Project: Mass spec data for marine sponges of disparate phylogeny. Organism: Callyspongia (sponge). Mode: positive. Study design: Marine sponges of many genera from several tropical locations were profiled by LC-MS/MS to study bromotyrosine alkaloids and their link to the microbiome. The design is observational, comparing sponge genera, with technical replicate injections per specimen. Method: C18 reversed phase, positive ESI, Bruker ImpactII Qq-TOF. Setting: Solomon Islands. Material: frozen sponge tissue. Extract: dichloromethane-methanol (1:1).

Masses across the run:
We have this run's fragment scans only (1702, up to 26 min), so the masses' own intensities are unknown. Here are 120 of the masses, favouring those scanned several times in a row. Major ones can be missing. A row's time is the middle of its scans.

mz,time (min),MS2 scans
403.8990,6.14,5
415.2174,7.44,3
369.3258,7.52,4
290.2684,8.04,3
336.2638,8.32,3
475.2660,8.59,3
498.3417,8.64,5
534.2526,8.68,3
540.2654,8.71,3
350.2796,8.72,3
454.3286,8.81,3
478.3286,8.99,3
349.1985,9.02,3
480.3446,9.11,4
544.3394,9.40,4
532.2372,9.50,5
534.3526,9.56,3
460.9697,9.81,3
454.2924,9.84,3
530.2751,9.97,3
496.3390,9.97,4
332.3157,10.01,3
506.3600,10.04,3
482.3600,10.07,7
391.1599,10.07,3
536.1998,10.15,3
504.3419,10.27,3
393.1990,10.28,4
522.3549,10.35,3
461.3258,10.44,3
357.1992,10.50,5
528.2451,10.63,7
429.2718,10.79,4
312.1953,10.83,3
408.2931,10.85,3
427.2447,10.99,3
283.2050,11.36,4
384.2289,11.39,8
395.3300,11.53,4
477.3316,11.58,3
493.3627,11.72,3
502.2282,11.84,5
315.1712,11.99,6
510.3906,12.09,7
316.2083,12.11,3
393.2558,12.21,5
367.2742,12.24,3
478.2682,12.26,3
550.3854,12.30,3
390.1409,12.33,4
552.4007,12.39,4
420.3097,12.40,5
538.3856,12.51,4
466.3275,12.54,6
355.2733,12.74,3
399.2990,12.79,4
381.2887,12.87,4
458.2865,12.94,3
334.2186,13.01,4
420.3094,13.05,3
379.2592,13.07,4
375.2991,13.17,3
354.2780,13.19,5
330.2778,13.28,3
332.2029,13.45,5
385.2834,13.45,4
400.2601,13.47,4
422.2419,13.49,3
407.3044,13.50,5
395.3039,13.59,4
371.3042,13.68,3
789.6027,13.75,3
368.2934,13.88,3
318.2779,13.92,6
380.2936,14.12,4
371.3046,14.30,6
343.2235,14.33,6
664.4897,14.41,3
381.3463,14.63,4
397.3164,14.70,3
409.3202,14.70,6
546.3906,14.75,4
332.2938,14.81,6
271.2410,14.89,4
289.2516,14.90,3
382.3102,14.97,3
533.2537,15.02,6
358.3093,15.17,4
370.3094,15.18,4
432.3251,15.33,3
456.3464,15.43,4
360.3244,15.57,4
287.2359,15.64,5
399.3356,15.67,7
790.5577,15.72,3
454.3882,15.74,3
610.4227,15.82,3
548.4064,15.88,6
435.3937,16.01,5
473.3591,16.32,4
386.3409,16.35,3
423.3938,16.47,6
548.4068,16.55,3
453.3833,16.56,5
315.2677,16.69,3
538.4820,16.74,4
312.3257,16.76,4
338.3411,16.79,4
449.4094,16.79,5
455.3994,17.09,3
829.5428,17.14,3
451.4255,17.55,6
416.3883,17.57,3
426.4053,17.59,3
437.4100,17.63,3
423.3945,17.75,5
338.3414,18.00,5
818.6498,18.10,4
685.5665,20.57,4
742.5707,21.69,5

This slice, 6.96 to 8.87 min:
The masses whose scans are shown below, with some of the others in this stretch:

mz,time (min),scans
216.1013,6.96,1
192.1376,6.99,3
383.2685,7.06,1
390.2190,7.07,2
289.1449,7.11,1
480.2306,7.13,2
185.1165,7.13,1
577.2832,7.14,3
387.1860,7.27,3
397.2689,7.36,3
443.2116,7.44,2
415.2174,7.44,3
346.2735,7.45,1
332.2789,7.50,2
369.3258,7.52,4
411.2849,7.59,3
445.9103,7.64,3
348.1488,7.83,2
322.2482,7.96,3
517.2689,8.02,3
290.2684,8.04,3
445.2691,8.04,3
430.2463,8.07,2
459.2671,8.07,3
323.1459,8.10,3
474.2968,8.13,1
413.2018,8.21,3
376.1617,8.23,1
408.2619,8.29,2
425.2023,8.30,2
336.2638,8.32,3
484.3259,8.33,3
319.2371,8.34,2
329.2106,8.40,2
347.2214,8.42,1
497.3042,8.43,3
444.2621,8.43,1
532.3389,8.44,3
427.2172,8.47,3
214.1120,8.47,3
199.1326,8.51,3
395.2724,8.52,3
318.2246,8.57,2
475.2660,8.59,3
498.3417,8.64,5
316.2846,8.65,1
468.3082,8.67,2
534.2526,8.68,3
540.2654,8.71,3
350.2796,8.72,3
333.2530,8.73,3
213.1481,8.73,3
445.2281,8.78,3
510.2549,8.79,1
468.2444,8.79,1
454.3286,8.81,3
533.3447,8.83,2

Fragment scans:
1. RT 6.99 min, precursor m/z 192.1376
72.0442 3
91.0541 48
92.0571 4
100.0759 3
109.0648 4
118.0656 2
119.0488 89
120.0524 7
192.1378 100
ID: DEET, C12H17NO, [M+H]+, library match (level 2). SMILES CCN(CC)C(=O)c1cccc(C)c1 Stereochemistry is not determined.
Assigned peaks: 192.1378: C12H18NO+ (precursor); 119.0488: C8H7O+ loss of C4H11N; 118.0656: C8H8N+ loss of C4H10O; 109.0648: C7H9O+ loss of C5H9N; 100.0759: C5H10NO+ loss of C7H8; 91.0541: C7H7+; 72.0442: C3H6NO+

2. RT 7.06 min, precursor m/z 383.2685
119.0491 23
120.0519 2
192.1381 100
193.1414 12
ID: Elutes with scan 1, and the two masses fit one molecule, C12H17NO, as [M+H]+ there and [2M+H]+ here. That would make the ion C24H35N2O2+.
Assigned peaks: 192.1381: C12H18NO+; 119.0491: C8H7O+

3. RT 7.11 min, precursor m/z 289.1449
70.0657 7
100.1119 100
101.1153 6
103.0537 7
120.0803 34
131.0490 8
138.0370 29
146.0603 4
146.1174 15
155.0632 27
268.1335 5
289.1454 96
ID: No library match. No confident formula. Fragments with one fitting formula: 120.0803 C8H10N+, 103.0537 C8H7+, 70.0657 C4H8N+.

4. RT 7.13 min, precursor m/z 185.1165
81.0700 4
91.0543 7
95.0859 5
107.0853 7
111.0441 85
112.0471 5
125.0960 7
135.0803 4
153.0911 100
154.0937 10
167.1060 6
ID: Ion formula C10H17O3+; adduct and structure open. (p = 0.98).
Assigned peaks: 167.1060: C10H15O2+ loss of H2O; 153.0911: C9H13O2+ loss of CH4O; 125.0960: C8H13O+ loss of C2H4O2; 111.0441: C6H7O2+ loss of C4H10O; 107.0853: C8H11+ loss of C2H6O3; 95.0859: C7H11+ loss of C3H6O3; 91.0543: C7H7+; 81.0700: C6H9+

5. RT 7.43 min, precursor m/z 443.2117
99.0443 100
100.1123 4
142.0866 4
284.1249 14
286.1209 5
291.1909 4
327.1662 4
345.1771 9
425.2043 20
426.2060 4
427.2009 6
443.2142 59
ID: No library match. Tentative formulas, best first: C19H31N4O8+ 0.32. Fragments with one fitting formula: 99.0443 C5H7O2+.

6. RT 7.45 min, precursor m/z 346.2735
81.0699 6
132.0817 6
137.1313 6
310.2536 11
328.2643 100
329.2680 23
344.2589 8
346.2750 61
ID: Ion formula C22H36NO2+; adduct and structure open. (p = 0.98).
Assigned peaks: 346.2750: C22H36NO2+ (precursor); 328.2643: C22H34NO+ loss of H2O; 310.2536: C22H32N+ loss of 2 H2O; 137.1313: C10H17+; 81.0699: C6H9+

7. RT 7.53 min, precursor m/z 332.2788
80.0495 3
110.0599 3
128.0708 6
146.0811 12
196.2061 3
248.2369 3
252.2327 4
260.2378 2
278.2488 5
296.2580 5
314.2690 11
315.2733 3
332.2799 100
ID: Likely formula C18H37NO4 ([M+H]+, ion C18H38NO4+). (p = 0.97).
Structure candidates for C18H37NO4 [M+H]+, most likely first: batzellaside A, CCCCCCCCCCC(O)CC1CC(O)C(O)C(CO)N1 (15%); 1-dodecyl-2-(hydroxymethyl)piperidine-3,4,5-triol, CCCCCCCCCCCCN1CC(O)C(O)C(O)C1CO (12%); CCCCCCCCCCCCC(O)C1NC(CO)C(O)C1O (4%); not listed (69%)
Assigned peaks: 332.2799: C18H38NO4+ (precursor); 314.2690: C18H36NO3+ loss of H2O; 296.2580: C18H34NO2+ loss of 2 H2O; 278.2488: C18H32NO+ loss of 3 H2O; 260.2378: C18H30N+; 252.2327: C16H30NO+; 248.2369: C17H30N+; 196.2061: C13H26N+; 146.0811: C6H12NO3+; 128.0708: C6H10NO2+; 110.0599: C6H8NO+; 80.0495: C5H6N+

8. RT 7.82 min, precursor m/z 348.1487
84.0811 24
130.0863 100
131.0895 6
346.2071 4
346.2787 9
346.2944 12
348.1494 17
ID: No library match. Tentative formulas, best first: C11H26NO11+ 0.22. Fragments with one fitting formula: 130.0863 C6H12NO2+, 84.0811 C5H10N+.

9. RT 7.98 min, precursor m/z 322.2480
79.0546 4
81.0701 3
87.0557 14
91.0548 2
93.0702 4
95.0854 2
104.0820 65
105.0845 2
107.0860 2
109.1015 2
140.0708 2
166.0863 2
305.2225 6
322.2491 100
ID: Likely formula C18H31N3O2 ([M+H]+, ion C18H32N3O2+). (p = 0.92).
Assigned peaks: 322.2491: C18H32N3O2+ (precursor); 305.2225: C18H29N2O2+ loss of NH3; 104.0820: C3H10N3O+; 93.0702: C7H9+; 87.0557: C3H7N2O+; 81.0701: C6H9+; 79.0546: C6H7+

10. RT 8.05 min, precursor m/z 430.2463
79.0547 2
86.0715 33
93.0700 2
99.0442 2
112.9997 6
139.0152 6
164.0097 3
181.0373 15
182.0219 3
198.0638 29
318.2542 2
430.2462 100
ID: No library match. No confident formula. Fragments with one fitting formula: 99.0442 C5H7O2+, 93.0700 C7H9+, 79.0547 C6H7+.

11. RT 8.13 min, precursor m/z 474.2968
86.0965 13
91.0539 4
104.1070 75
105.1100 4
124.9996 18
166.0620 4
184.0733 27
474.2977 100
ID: Best ion formula, uncertain: C24H45NO6P+. (p = 0.74).
Assigned peaks: 474.2977: C24H45NO6P+ (precursor); 184.0733: C5H15NO4P+; 166.0620: C5H13NO3P+; 124.9996: C2H6O4P+; 104.1070: C5H14NO+; 91.0539: C7H7+; 86.0965: C5H12N+

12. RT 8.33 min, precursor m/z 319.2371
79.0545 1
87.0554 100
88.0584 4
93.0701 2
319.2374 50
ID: Best ion formula, uncertain: C19H31N2O2+. This ion alone may not settle the call. (p = 0.85).
Assigned peaks: 319.2374: C19H31N2O2+ (precursor); 87.0554: C3H7N2O+

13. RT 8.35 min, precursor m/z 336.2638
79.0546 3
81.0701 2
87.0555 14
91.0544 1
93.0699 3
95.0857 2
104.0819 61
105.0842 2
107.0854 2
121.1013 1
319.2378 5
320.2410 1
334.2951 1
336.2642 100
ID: Likely formula C19H33N3O2 ([M+H]+, ion C19H34N3O2+). (p = 0.78).
Assigned peaks: 336.2642: C19H34N3O2+ (precursor); 319.2378: C19H31N2O2+ loss of NH3; 104.0819: C3H10N3O+; 93.0699: C7H9+; 87.0555: C3H7N2O+; 79.0546: C6H7+

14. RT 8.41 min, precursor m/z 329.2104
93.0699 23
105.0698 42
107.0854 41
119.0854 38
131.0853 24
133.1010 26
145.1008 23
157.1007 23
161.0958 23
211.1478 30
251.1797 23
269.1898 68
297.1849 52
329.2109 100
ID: Ion formula C21H29O3+; adduct and structure open. (p = 1.00).
Assigned peaks: 329.2109: C21H29O3+ (precursor); 297.1849: C20H25O2+ loss of CH4O; 269.1898: C19H25O+ loss of C2H4O2; 251.1797: C19H23+ loss of C2H6O3; 211.1478: C16H19+; 161.0958: C11H13O+; 157.1007: C12H13+; 145.1008: C11H13+; 133.1010: C10H13+; 131.0853: C10H11+; 119.0854: C9H11+; 107.0854: C8H11+; 105.0698: C8H9+; 93.0699: C7H9+

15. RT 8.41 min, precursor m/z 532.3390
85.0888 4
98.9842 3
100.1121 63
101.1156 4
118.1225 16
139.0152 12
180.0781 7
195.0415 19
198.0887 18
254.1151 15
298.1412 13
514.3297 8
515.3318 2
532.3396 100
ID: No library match. Tentative formulas, best first: C27H51NO7P+ 0.86; C25H52NNaO7P+ 0.11. The first would be C27H50NO7P as [M+H]+. Under C27H51NO7P+: fragment formulas: 514.3297 C27H49NO6P+, 298.1412 C11H25NO6P+, 254.1151 C9H21NO5P+, 198.0887 C6H17NO4P+, 195.0415 C6H12O5P+, 180.0781 C6H15NO3P+, 139.0152 C3H8O4P+, 118.1225 C6H16NO+, 100.1121 C6H14N+, 98.9842 H4O4P+. Mass differences fit H2O to 514.3297.

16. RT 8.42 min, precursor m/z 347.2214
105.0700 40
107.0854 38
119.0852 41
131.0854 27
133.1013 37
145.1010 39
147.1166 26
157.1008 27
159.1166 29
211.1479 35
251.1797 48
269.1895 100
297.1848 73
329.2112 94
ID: Likely formula C21H30O4 ([M+H]+, ion C21H31O4+). (p = 0.93).
Assigned peaks: 329.2112: C21H29O3+ loss of H2O; 297.1848: C20H25O2+; 269.1895: C19H25O+ loss of C2H6O3; 251.1797: C19H23+; 211.1479: C16H19+; 159.1166: C12H15+; 157.1008: C12H13+; 147.1166: C11H15+; 145.1010: C11H13+; 133.1013: C10H13+; 131.0854: C10H11+; 119.0852: C9H11+; 107.0854: C8H11+; 105.0700: C8H9+

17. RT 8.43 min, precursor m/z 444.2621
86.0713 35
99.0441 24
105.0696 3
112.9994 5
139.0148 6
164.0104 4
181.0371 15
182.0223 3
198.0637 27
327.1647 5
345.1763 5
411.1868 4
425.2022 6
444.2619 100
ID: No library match. No confident formula. Fragments with one fitting formula: 105.0696 C8H9+, 99.0441 C5H7O2+.

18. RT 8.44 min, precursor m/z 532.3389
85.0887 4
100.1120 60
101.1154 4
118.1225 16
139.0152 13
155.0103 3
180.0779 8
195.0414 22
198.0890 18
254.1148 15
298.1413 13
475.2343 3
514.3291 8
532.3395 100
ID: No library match. Tentative formulas, best first: C27H51NO7P+ 0.85. The first would be C27H50NO7P as [M+H]+. Under C27H51NO7P+: peaks explained: 514.3291 C27H49NO6P+, 298.1413 C11H25NO6P+, 254.1148 C9H21NO5P+, 198.0890 C6H17NO4P+, 195.0414 C6H12O5P+, 180.0779 C6H15NO3P+, 155.0103 C3H8O5P+, 139.0152 C3H8O4P+, 118.1225 C6H16NO+, 100.1120 C6H14N+. Mass differences fit H2O to 514.3291.

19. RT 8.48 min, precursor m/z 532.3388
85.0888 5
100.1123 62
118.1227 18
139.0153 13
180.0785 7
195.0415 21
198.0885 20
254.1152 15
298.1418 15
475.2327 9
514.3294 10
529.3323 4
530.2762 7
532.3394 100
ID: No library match. Tentative formulas, best first: C27H51NO7P+ 0.84. The first would be C27H50NO7P as [M+H]+. Under C27H51NO7P+: fragment formulas: 514.3294 C27H49NO6P+, 298.1418 C11H25NO6P+, 254.1152 C9H21NO5P+, 198.0885 C6H17NO4P+, 195.0415 C6H12O5P+, 180.0785 C6H15NO3P+, 139.0153 C3H8O4P+, 118.1227 C6H16NO+, 100.1123 C6H14N+. Mass differences fit H2O to 514.3294.

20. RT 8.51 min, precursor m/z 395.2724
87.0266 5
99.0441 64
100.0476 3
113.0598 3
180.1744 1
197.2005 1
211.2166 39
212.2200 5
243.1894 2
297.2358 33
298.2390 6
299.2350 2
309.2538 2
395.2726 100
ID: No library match. Tentative formulas, best first: C22H39N2O2S+ 0.30. Fragments with one fitting formula: 99.0441 C5H7O2+.

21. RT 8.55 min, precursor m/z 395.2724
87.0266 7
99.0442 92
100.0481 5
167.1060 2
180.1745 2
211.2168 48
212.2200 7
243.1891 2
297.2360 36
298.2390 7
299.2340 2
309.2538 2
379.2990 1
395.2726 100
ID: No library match. Tentative formulas, best first: C22H39N2O2S+ 0.09. Fragments with one fitting formula: 99.0442 C5H7O2+.

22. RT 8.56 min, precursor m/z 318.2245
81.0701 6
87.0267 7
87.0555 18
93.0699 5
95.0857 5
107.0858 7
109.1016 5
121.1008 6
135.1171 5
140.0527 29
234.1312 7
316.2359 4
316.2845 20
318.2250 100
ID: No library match. No confident formula. Fragments with one fitting formula: 135.1171 C10H15+, 121.1008 C9H13+, 109.1016 C8H13+, 107.0858 C8H11+, 95.0857 C7H11+, 93.0699 C7H9+, 87.0555 C3H7N2O+, 81.0701 C6H9+.

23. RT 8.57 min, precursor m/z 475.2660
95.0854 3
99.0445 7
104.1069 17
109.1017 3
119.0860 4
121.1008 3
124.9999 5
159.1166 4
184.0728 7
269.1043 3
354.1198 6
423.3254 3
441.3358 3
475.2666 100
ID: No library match. No confident formula. Fragments with one fitting formula: 159.1166 C12H15+, 121.1008 C9H13+, 119.0860 C9H11+, 109.1017 C8H13+, 104.1069 C5H14NO+, 99.0445 C5H7O2+, 95.0854 C7H11+.

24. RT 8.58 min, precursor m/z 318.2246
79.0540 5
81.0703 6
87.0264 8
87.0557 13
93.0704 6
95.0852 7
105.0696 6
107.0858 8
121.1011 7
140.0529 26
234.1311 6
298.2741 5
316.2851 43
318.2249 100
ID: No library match. No confident formula. Fragments with one fitting formula: 121.1011 C9H13+, 107.0858 C8H11+, 105.0696 C8H9+, 95.0852 C7H11+, 93.0704 C7H9+, 87.0557 C3H7N2O+, 81.0703 C6H9+, 79.0540 C6H7+.

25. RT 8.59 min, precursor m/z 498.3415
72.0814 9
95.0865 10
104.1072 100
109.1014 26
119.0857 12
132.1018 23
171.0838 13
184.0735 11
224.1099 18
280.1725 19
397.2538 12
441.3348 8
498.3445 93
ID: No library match. No confident formula. Fragments with one fitting formula: 119.0857 C9H11+, 109.1014 C8H13+, 104.1072 C5H14NO+, 72.0814 C4H10N+.

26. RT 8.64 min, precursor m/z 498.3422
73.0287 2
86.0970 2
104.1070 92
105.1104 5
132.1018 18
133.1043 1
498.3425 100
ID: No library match. Tentative formulas, best first: C27H48NO7+ 0.52. The first would be C27H47NO7 as [M+H]+. Under C27H48NO7+: assigned ions: 132.1018 C6H14NO2+, 104.1070 C5H14NO+.

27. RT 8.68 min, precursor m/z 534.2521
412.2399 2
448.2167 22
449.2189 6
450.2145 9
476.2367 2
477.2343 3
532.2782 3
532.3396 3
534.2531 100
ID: Best ion formula, uncertain: C24H40NO12+. This ion alone may not settle the call. (p = 0.66).
Assigned peaks: 534.2531: C24H40NO12+ (precursor); 477.2343: C22H37O11+ loss of C2H3NO; 448.2167: C20H34NO10+ loss of C4H6O2

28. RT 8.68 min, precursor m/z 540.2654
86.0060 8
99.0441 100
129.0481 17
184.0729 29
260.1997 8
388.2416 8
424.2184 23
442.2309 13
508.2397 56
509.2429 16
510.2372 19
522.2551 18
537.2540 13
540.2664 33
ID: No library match. No confident formula. Mass differences fit H2O to 522.2551, CH4O to 508.2397. Fragments with one fitting formula: 99.0441 C5H7O2+.

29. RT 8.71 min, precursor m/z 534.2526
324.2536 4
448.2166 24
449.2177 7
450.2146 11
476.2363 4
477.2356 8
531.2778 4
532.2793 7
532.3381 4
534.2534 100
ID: Best ion formula, uncertain: C24H40NO12+. This ion alone may not settle the call.

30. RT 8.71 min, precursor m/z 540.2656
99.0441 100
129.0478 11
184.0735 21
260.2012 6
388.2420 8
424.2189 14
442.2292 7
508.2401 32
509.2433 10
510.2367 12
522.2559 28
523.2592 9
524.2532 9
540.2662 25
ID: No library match. No confident formula. Mass differences fit H2O to 522.2559, CH4O to 508.2401. Fragments with one fitting formula: 99.0441 C5H7O2+.

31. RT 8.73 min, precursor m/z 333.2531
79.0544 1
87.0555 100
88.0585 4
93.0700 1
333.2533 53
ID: Ion formula C20H33N2O2+; adduct and structure open. This ion alone may not settle the call. (p = 0.94).
Assigned peaks: 333.2533: C20H33N2O2+ (precursor); 87.0555: C3H7N2O+

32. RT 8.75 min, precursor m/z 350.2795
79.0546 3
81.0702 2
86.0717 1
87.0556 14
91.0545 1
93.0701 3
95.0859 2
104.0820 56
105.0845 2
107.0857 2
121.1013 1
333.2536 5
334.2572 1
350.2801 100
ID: Likely formula C20H35N3O2 ([M+H]+, ion C20H36N3O2+). (p = 0.93).
Assigned peaks: 350.2801: C20H36N3O2+ (precursor); 333.2536: C20H33N2O2+ loss of NH3; 104.0820: C3H10N3O+; 93.0701: C7H9+; 87.0556: C3H7N2O+; 79.0546: C6H7+

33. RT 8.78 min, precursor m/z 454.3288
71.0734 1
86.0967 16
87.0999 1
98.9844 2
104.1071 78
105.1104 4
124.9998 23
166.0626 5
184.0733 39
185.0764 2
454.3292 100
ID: Probably LPC O-14:0, C22H48NO6P, as [M+H]+. (p = 0.80).
Assigned peaks: 454.3292: C22H49NO6P+ (precursor); 184.0733: C5H15NO4P+; 166.0626: C5H13NO3P+; 124.9998: C2H6O4P+; 104.1071: C5H14NO+; 86.0967: C5H12N+

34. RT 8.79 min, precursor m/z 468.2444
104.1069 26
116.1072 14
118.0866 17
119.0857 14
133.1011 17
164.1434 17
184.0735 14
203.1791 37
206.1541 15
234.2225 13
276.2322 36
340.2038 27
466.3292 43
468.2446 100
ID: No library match. No confident formula. Fragments with one fitting formula: 164.1434 C11H18N+, 133.1011 C10H13+, 119.0857 C9H11+, 118.0866 C5H12NO2+, 116.1072 C6H14NO+, 104.1069 C5H14NO+.

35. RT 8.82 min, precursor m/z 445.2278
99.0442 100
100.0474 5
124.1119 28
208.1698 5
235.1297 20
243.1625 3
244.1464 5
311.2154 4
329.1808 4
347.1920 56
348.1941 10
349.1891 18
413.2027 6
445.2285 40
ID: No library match. No confident formula. Fragments with one fitting formula: 124.1119 C8H14N+, 99.0442 C5H7O2+.

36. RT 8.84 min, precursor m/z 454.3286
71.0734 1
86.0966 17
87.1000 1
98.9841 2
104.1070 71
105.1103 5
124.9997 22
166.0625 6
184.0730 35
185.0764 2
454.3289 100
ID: Probably LPC O-14:0, C22H48NO6P, as [M+H]+. (p = 0.80).
Assigned peaks: 454.3289: C22H49NO6P+ (precursor); 184.0730: C5H15NO4P+; 166.0625: C5H13NO3P+; 124.9997: C2H6O4P+; 104.1070: C5H14NO+; 86.0966: C5H12N+

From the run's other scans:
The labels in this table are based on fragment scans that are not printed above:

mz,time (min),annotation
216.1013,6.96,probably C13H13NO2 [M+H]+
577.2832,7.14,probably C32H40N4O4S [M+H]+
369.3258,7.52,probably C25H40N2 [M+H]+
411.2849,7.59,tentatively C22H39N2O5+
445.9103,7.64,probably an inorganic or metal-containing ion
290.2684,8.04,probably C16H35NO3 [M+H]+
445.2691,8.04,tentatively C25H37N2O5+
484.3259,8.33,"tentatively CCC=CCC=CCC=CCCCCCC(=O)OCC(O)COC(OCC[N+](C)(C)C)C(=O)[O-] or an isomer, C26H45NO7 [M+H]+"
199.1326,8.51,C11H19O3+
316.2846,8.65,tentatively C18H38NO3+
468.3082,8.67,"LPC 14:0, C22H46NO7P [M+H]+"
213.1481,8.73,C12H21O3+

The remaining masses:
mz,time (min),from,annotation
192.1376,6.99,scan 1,"putatively DEET, C12H17NO [M+H]+"
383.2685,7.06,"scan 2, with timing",probably [2M+H]+ of the molecule that gives 192.1376 (putatively DEET)
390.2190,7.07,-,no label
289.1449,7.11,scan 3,no label
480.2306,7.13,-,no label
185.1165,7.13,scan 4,C10H17O3+
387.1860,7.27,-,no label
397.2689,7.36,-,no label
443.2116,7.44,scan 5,no label
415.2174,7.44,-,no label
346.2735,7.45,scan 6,C22H36NO2+
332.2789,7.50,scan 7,probably C18H37NO4 [M+H]+
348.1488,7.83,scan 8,no label
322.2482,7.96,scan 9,probably C18H31N3O2 [M+H]+
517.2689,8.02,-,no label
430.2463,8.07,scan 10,no label
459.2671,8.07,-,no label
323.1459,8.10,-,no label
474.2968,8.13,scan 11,tentatively C24H45NO6P+
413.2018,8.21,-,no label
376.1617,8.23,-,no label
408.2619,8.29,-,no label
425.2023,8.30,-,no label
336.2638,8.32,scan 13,probably C19H33N3O2 [M+H]+
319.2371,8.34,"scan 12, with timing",probably [M+H-NH3]+ of the molecule that gives 336.2638 (C19H33N3O2)
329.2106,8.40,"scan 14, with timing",probably [M+H-H2O]+ of the molecule that gives 347.2214 (C21H30O4)
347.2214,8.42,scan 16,probably C21H30O4 [M+H]+
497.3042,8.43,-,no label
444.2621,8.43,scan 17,no label
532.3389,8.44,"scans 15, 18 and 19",no label
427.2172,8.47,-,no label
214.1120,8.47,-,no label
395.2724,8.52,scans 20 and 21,no label
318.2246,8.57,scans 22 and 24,no label
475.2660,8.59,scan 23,no label
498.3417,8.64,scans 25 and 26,no label
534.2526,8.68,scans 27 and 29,tentatively C24H40NO12+
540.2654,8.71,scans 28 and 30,no label
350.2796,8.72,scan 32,probably C20H35N3O2 [M+H]+
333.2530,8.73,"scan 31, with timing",probably [M+H-NH3]+ of the molecule that gives 350.2796 (C20H35N3O2)
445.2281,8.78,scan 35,no label
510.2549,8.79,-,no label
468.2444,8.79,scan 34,no label
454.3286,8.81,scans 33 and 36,"likely LPC O-14:0, C22H48NO6P [M+H]+"
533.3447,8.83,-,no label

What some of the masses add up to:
- At 6.99 min, 2 masses probably come from one molecule, putatively DEET (C12H17NO): 192.1376 [M+H]+ and 383.2685 [2M+H]+.
- At 8.32 min, 2 masses probably come from one molecule, C19H33N3O2: 336.2638 [M+H]+ and 319.2371 [M+H-NH3]+.
- At 8.42 min, 2 masses probably come from one molecule, C21H30O4: 347.2214 [M+H]+ and 329.2106 [M+H-H2O]+.
- At 8.72 min, 2 masses probably come from one molecule, C20H35N3O2: 350.2796 [M+H]+ and 333.2530 [M+H-NH3]+.